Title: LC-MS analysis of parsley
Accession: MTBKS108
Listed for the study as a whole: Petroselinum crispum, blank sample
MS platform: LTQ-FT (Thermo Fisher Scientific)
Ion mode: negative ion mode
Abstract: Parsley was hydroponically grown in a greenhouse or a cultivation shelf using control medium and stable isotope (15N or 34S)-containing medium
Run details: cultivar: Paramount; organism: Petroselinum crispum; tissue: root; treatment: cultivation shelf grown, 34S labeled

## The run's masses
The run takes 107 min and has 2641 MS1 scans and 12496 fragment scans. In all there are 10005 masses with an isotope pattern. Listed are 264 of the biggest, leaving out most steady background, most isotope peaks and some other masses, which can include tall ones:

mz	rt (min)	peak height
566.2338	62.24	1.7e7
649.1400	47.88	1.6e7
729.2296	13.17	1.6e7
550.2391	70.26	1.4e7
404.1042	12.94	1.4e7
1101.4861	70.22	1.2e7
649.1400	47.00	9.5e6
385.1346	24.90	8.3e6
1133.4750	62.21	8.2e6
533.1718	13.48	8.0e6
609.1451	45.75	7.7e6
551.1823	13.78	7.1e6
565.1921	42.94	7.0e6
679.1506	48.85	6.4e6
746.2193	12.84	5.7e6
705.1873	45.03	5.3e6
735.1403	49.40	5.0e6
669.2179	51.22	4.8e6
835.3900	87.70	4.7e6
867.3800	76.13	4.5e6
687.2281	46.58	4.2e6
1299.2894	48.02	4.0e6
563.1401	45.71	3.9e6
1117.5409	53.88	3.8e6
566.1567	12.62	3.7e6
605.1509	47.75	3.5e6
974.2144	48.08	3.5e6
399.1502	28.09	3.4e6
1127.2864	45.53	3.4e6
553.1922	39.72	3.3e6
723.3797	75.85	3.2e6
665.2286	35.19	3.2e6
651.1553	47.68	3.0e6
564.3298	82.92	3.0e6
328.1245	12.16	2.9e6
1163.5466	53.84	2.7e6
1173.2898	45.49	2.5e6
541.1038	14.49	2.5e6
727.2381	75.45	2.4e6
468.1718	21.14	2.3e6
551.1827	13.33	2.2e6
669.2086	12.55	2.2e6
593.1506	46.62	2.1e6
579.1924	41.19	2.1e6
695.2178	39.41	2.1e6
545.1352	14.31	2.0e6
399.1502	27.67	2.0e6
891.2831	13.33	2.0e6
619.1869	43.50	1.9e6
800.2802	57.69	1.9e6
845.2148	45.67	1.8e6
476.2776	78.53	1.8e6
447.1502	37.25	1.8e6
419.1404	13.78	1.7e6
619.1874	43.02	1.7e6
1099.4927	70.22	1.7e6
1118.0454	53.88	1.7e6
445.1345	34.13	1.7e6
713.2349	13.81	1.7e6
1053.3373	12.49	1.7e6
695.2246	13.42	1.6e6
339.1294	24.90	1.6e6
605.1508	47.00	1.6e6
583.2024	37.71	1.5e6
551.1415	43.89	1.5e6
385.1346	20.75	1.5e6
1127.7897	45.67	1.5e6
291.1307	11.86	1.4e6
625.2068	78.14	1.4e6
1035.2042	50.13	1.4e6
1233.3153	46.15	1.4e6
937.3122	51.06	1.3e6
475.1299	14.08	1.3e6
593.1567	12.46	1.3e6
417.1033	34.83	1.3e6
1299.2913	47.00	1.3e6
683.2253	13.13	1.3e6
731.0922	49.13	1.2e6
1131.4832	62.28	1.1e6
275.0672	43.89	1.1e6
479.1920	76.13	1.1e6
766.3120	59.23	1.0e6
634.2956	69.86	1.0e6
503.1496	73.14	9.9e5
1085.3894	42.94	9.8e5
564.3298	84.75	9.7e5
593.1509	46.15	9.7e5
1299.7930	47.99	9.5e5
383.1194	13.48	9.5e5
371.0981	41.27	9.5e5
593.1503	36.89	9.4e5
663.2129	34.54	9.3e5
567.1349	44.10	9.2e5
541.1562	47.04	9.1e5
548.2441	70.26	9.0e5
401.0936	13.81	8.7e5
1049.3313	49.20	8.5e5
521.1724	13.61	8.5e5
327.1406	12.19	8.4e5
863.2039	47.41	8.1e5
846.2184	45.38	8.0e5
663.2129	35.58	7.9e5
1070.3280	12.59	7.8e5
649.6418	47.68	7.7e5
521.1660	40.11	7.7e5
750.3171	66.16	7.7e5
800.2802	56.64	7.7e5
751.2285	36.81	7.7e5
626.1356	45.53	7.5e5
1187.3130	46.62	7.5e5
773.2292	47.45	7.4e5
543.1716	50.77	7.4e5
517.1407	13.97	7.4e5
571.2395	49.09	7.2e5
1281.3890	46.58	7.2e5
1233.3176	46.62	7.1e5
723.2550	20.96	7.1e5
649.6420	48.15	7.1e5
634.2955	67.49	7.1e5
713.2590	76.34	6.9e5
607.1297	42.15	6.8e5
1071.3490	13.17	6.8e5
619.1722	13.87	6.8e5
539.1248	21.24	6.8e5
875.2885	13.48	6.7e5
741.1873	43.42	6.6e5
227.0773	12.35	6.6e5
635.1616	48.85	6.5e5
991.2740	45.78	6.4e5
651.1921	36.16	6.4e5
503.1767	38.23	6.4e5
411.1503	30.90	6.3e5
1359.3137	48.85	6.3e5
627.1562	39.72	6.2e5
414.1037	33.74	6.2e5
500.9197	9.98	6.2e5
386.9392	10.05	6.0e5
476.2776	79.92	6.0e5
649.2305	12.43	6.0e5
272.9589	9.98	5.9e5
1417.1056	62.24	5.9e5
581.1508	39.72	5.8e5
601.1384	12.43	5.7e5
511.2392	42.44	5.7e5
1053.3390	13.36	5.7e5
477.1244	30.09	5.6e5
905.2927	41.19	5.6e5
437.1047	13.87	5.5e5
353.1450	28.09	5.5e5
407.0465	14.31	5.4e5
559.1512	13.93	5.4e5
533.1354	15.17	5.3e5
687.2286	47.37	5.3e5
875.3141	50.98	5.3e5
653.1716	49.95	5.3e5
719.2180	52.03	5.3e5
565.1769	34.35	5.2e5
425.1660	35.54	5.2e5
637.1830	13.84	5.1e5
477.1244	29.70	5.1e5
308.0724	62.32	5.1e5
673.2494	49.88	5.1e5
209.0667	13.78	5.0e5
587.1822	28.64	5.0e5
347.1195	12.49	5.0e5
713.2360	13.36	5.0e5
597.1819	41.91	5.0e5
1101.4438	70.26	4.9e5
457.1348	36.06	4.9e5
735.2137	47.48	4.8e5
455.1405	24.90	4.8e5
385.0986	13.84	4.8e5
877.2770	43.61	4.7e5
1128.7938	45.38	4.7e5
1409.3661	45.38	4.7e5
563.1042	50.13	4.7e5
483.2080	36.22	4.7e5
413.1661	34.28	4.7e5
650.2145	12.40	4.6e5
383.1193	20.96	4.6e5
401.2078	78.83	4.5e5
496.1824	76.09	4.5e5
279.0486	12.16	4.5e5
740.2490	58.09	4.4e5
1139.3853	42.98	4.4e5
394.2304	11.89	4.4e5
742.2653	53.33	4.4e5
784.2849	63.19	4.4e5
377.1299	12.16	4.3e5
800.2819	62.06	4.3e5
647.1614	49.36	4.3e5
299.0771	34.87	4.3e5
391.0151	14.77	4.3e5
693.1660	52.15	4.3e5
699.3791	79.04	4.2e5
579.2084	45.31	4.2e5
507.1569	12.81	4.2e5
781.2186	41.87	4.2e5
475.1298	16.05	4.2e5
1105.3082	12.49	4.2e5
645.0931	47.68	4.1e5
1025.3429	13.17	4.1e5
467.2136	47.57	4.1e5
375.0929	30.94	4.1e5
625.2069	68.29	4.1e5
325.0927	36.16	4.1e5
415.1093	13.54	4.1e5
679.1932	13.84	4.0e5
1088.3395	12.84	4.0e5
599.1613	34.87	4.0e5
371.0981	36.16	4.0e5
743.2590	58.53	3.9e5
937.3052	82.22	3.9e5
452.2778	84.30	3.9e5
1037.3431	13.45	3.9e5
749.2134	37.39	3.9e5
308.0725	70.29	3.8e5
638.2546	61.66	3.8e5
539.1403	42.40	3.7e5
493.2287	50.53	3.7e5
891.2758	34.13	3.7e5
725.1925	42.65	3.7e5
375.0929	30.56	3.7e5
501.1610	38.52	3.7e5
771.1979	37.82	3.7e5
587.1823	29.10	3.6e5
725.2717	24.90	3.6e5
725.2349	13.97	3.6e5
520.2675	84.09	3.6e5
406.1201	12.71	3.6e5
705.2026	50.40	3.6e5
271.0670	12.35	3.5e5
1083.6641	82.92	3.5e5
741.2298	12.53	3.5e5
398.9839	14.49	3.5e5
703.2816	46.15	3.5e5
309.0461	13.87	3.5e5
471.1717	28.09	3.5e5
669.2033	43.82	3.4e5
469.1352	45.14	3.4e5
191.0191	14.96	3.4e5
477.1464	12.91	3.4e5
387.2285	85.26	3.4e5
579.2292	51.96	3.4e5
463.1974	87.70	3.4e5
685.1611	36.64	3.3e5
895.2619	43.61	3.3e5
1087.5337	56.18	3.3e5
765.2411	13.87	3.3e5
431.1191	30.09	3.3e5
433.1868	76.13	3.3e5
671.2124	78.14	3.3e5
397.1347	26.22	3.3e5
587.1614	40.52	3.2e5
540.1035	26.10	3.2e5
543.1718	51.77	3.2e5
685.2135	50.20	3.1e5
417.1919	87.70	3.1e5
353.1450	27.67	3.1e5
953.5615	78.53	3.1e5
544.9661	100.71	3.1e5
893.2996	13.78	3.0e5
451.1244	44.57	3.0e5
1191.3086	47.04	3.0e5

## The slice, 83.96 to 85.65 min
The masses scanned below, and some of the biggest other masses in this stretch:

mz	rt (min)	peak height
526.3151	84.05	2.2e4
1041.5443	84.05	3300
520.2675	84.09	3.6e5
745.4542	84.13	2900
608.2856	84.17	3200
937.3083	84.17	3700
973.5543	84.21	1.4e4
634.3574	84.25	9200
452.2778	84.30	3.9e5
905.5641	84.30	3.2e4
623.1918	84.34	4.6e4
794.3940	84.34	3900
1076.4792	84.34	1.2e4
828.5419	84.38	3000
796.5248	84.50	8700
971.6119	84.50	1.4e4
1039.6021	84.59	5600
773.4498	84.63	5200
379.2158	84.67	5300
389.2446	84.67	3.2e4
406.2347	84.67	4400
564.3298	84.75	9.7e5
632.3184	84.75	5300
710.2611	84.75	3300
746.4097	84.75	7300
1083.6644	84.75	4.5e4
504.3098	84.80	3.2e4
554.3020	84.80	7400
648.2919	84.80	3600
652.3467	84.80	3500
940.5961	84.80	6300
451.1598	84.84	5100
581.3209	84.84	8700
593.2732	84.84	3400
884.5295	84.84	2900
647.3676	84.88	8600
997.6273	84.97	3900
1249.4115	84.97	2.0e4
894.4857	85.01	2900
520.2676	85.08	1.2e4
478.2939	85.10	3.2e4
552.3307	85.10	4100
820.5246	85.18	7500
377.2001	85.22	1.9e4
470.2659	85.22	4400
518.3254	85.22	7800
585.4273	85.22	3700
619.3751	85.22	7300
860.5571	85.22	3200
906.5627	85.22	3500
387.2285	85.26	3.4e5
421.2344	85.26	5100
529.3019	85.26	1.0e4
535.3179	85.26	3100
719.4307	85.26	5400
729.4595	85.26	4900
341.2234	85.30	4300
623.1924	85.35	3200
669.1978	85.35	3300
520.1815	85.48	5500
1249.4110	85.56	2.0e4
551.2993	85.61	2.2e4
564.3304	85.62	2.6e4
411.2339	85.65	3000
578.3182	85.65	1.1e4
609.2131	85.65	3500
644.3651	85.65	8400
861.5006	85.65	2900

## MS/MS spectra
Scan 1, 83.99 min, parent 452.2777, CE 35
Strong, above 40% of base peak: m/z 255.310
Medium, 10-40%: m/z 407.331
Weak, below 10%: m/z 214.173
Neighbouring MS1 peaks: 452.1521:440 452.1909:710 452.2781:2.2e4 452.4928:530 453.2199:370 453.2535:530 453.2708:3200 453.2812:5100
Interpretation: Tentative composition C21H43NO7P-. A better scan would help confirm this. Much of the strong signal is not assigned to this ion.

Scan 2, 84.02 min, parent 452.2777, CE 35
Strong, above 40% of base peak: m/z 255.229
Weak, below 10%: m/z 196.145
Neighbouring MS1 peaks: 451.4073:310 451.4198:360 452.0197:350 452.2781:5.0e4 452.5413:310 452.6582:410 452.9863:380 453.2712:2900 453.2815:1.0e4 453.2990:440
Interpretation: Tentative composition C21H43NO7P-. A better scan would help confirm this.

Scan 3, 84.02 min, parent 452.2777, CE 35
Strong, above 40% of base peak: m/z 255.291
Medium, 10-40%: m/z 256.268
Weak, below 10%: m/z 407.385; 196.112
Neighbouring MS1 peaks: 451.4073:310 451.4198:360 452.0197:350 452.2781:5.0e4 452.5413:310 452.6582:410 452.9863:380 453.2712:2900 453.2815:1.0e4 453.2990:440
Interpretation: Tentative composition C21H43NO7P-. A better scan would help confirm this.

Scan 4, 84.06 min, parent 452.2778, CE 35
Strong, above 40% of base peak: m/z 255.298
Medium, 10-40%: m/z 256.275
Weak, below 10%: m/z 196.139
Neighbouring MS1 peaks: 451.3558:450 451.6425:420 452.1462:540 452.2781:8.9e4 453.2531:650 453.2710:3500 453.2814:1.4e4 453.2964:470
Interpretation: Tentative composition C21H43NO7P-. A better scan would help confirm this.

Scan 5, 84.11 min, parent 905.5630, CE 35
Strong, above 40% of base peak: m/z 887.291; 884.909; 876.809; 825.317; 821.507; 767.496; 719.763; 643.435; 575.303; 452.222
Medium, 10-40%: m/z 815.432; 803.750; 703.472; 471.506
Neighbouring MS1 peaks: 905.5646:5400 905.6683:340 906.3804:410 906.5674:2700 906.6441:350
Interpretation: Tentative composition C42H87N2O14P2-. Another ion of the same compound would help confirm this. Much of the strong signal is not assigned to this ion.

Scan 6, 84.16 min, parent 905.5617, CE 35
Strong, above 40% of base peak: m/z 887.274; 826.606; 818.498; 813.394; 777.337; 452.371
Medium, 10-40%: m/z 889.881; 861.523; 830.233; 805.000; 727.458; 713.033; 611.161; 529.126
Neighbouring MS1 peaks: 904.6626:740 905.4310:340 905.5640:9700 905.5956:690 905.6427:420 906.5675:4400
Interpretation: Tentative composition C42H87N2O14P2-. Another ion of the same compound would help confirm this. Much of the strong signal is not assigned to this ion.

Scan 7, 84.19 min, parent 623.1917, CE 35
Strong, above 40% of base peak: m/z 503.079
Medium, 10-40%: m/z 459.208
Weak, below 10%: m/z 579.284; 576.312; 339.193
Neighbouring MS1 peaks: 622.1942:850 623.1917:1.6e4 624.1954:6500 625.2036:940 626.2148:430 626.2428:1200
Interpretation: Tentative composition C36H31O10-. A better scan would help confirm this. Much of the strong signal is not assigned to this ion.

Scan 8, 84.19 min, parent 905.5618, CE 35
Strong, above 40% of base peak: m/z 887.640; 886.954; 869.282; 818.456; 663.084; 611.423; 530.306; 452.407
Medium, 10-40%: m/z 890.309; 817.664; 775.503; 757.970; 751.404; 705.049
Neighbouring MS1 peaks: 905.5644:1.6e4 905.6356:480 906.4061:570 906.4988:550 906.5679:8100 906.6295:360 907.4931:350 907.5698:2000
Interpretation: Tentative composition C42H87N2O14P2-. Another ion of the same compound would help confirm this. Much of the strong signal is not assigned to this ion.

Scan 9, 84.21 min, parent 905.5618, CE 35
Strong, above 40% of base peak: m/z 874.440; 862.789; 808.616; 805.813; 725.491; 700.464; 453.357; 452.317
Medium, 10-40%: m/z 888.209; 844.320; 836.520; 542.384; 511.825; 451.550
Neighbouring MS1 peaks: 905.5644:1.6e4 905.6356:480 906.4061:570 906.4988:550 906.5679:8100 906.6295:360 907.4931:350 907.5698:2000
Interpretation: Tentative composition C42H87N2O14P2-. Another ion of the same compound would help confirm this. Much of the strong signal is not assigned to this ion.

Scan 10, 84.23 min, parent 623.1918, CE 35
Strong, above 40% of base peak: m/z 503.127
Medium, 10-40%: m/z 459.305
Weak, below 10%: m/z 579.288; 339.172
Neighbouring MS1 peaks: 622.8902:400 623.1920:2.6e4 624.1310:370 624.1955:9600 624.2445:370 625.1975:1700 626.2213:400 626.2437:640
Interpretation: Tentative composition C36H31O10-. A better scan would help confirm this.
Peaks:
  503.127: C35H19O4-

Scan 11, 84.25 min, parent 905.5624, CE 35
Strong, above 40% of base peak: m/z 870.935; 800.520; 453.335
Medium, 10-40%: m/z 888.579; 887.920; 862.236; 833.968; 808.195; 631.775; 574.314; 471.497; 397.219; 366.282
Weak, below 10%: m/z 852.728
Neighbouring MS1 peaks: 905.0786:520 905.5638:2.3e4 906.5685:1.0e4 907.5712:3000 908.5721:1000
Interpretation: Tentative composition C42H87N2O14P2-. Another ion of the same compound would help confirm this.

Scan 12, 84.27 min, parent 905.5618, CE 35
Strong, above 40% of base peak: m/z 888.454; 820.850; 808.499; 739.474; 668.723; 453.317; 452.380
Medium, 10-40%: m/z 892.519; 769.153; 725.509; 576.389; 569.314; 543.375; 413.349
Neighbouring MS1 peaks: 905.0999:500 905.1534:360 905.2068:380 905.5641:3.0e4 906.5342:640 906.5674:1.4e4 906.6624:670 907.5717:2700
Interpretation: Tentative composition C42H87N2O14P2-. Another ion of the same compound would help confirm this.

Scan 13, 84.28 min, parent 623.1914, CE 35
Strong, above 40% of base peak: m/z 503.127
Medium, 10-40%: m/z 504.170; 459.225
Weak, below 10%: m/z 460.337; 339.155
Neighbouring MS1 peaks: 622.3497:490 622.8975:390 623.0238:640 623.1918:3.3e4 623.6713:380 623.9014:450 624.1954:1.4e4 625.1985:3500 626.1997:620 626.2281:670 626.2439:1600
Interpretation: Tentative composition C36H31O10-. A better scan would help confirm this.
Peaks:
  503.127: C35H19O4-

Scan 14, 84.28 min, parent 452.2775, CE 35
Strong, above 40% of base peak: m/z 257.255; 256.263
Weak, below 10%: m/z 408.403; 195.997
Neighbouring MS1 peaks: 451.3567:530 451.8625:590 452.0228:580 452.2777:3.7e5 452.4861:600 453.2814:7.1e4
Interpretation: Composition C21H43NO7P-; not identified further. A better scan would help confirm this.

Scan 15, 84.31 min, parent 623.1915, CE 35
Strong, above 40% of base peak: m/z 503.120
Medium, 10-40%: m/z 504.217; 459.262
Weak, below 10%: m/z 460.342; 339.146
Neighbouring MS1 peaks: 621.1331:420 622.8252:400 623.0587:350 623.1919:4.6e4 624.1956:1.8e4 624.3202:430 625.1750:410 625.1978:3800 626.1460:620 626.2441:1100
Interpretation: Tentative composition C36H31O10-. A better scan would help confirm this. Much of the strong signal is not assigned to this ion.

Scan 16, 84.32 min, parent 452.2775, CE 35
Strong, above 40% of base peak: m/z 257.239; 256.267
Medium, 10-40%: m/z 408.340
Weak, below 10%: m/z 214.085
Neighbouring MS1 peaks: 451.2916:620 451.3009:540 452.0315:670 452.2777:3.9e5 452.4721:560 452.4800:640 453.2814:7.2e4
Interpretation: Composition C21H43NO7P-; not identified further. A better scan would help confirm this.

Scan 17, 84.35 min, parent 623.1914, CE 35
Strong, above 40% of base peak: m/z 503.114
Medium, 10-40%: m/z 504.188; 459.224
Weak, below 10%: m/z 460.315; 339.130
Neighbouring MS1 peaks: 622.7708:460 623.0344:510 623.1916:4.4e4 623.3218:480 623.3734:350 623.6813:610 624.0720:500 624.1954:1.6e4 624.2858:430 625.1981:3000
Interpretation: Tentative composition C36H31O10-. A better scan would help confirm this.
Peaks:
  503.114: C31H19O7- loss of C5H12O3

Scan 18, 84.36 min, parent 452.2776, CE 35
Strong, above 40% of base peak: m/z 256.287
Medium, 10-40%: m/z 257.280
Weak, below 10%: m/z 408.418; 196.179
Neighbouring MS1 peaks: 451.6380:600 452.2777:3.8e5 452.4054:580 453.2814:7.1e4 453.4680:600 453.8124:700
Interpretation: Composition C21H43NO7P-; not identified further. A better scan would help confirm this.

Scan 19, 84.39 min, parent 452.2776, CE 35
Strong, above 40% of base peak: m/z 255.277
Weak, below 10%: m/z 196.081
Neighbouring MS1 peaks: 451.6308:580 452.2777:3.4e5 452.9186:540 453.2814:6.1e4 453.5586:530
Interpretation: Tentative composition C21H43NO7P-. A better scan would help confirm this.

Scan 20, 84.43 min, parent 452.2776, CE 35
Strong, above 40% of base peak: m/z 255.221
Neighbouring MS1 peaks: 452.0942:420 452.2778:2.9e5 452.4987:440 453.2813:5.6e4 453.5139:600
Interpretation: Tentative composition C21H43NO7P-. A better scan would help confirm this.

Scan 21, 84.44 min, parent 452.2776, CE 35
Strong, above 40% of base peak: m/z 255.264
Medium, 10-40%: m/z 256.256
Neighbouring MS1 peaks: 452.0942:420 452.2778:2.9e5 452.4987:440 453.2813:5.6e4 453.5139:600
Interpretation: Composition C21H43NO7P-; not identified further. A better scan would help confirm this.

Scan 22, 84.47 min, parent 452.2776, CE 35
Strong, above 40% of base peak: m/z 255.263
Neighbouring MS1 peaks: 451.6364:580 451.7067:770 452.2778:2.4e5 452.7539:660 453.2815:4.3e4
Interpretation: Tentative composition C21H43NO7P-. A better scan would help confirm this.

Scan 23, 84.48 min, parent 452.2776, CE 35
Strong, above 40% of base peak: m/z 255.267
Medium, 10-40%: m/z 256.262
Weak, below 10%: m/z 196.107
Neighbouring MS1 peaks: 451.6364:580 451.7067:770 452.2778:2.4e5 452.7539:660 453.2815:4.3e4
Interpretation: Composition C21H43NO7P-; not identified further. A better scan would help confirm this.

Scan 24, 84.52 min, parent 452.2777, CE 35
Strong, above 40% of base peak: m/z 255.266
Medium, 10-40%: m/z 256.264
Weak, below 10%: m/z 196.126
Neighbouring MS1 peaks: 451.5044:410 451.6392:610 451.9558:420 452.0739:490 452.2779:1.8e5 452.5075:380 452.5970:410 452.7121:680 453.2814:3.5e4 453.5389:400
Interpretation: Tentative composition C21H43NO7P-. A better scan would help confirm this.

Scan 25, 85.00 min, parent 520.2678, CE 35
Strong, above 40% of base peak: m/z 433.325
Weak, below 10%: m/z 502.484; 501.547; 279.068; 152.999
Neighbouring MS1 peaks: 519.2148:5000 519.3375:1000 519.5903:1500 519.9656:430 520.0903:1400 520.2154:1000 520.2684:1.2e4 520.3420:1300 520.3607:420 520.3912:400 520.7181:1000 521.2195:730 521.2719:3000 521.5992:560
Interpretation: Tentative composition C24H43NO9P-. Much of the strong signal is not assigned to this ion.

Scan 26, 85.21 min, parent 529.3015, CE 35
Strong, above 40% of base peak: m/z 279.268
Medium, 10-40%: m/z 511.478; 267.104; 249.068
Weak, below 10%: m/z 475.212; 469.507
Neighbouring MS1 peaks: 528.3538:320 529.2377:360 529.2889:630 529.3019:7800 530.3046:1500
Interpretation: Formula candidates: C22H50N4O4PS2-, score 0.17.

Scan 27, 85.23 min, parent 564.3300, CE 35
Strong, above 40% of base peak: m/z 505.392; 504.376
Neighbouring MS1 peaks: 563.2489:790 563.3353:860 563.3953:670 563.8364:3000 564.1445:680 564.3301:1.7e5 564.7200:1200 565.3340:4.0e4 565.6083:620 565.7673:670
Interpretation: Tentative composition C27H51NO9P-. A better scan would help confirm this. Much of the strong signal is not assigned to this ion.

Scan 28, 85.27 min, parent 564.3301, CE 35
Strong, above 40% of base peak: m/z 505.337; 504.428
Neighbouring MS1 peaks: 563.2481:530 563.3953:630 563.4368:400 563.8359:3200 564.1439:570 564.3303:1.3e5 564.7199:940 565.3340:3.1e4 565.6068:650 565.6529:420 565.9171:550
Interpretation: Tentative composition C27H51NO9P-. A better scan would help confirm this.

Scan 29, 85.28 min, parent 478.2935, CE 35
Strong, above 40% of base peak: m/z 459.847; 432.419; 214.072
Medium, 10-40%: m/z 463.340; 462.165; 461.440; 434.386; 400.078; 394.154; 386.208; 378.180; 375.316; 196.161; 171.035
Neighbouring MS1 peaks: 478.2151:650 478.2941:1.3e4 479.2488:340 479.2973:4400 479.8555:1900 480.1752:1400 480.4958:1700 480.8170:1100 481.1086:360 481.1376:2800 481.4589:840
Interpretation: Tentative composition C23H45NO7P-. Much of the strong signal is not assigned to this ion.

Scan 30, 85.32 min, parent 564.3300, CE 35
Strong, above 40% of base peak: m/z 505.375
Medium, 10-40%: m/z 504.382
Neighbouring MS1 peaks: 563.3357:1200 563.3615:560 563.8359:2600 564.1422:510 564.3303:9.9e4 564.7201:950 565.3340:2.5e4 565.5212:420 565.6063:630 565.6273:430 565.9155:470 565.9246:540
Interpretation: Tentative composition C27H51NO9P-. A better scan would help confirm this. Much of the strong signal is not assigned to this ion.

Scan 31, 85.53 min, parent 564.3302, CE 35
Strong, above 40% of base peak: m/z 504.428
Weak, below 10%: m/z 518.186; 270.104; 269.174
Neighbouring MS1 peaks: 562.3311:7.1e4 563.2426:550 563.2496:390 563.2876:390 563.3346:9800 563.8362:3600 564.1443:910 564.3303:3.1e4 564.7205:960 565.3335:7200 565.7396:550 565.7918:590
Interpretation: Tentative composition C27H51NO9P-. A better scan would help confirm this. Much of the strong signal is not assigned to this ion.

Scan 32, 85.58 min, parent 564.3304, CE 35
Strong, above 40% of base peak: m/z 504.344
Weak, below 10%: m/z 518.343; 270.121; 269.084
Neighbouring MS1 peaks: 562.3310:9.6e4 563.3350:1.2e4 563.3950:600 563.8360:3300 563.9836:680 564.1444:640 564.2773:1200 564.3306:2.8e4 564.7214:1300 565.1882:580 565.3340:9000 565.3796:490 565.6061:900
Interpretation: Tentative composition C27H51NO9P-. A better scan would help confirm this.

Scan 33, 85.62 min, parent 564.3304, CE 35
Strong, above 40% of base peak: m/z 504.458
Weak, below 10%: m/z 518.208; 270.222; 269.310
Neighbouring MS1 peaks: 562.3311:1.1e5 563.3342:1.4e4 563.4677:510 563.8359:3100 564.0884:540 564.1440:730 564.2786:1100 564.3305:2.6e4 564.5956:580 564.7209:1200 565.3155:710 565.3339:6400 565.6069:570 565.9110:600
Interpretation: Tentative composition C27H51NO9P-. A better scan would help confirm this. Much of the strong signal is not assigned to this ion.

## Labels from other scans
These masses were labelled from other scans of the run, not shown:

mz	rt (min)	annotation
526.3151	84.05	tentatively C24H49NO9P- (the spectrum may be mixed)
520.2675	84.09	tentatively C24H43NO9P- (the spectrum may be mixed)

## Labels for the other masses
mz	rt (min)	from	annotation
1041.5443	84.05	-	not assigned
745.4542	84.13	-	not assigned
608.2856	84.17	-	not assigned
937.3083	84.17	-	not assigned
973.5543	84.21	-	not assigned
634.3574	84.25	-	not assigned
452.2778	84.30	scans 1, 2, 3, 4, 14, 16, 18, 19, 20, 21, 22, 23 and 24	tentatively C21H43NO7P- (the spectrum may be mixed)
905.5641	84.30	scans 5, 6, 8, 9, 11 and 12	tentatively C42H87N2O14P2- (the spectrum may be mixed)
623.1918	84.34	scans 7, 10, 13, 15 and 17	tentatively C36H31O10- (the spectrum may be mixed)
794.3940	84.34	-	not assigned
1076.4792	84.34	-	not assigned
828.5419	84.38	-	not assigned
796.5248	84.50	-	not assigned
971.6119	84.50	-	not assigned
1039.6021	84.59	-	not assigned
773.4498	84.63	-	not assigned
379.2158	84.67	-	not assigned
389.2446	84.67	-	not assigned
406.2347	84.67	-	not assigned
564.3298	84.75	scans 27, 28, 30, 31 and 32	tentatively C27H51NO9P- (the spectrum may be mixed), which with 554.3020, 581.3209 and 632.3184 fits [M+HCOO]- of C26H50NO7P
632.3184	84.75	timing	probably [M+HCOO+HCOONa]- of the molecule that gives 564.3298 (tentatively C26H50NO7P)
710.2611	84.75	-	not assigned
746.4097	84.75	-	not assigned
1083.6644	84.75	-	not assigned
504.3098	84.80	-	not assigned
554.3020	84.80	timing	probably [M+Cl]- of the molecule that gives 564.3298 (tentatively C26H50NO7P)
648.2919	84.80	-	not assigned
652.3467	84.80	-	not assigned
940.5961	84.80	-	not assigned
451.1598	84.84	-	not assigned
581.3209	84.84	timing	probably [M+NO3]- of the molecule that gives 564.3298 (tentatively C26H50NO7P)
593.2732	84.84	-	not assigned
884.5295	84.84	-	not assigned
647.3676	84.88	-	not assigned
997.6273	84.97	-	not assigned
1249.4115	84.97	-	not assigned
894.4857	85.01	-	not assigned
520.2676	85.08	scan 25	tentatively C24H43NO9P- (the spectrum may be mixed)
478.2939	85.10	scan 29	tentatively C23H45NO7P- (the spectrum may be mixed)
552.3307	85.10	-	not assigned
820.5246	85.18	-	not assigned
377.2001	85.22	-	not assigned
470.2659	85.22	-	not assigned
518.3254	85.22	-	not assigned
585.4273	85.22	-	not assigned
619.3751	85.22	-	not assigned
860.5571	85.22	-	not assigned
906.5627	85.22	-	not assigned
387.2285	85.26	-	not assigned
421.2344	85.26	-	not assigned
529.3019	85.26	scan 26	not assigned
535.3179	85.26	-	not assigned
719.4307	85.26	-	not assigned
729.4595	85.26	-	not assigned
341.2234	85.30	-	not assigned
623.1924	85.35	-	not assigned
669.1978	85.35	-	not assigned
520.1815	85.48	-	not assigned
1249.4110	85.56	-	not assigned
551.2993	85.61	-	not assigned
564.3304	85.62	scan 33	tentatively C27H51NO9P- (the spectrum may be mixed)
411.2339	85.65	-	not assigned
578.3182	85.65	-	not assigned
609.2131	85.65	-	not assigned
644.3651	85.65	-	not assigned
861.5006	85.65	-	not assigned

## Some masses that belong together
- At 84.75 min, 4 masses probably come from one molecule, C26H50NO7P: 564.3298 [M+HCOO]-, 554.3020 [M+Cl]-, 581.3209 [M+NO3]- and 632.3184 [M+HCOO+HCOONa]-.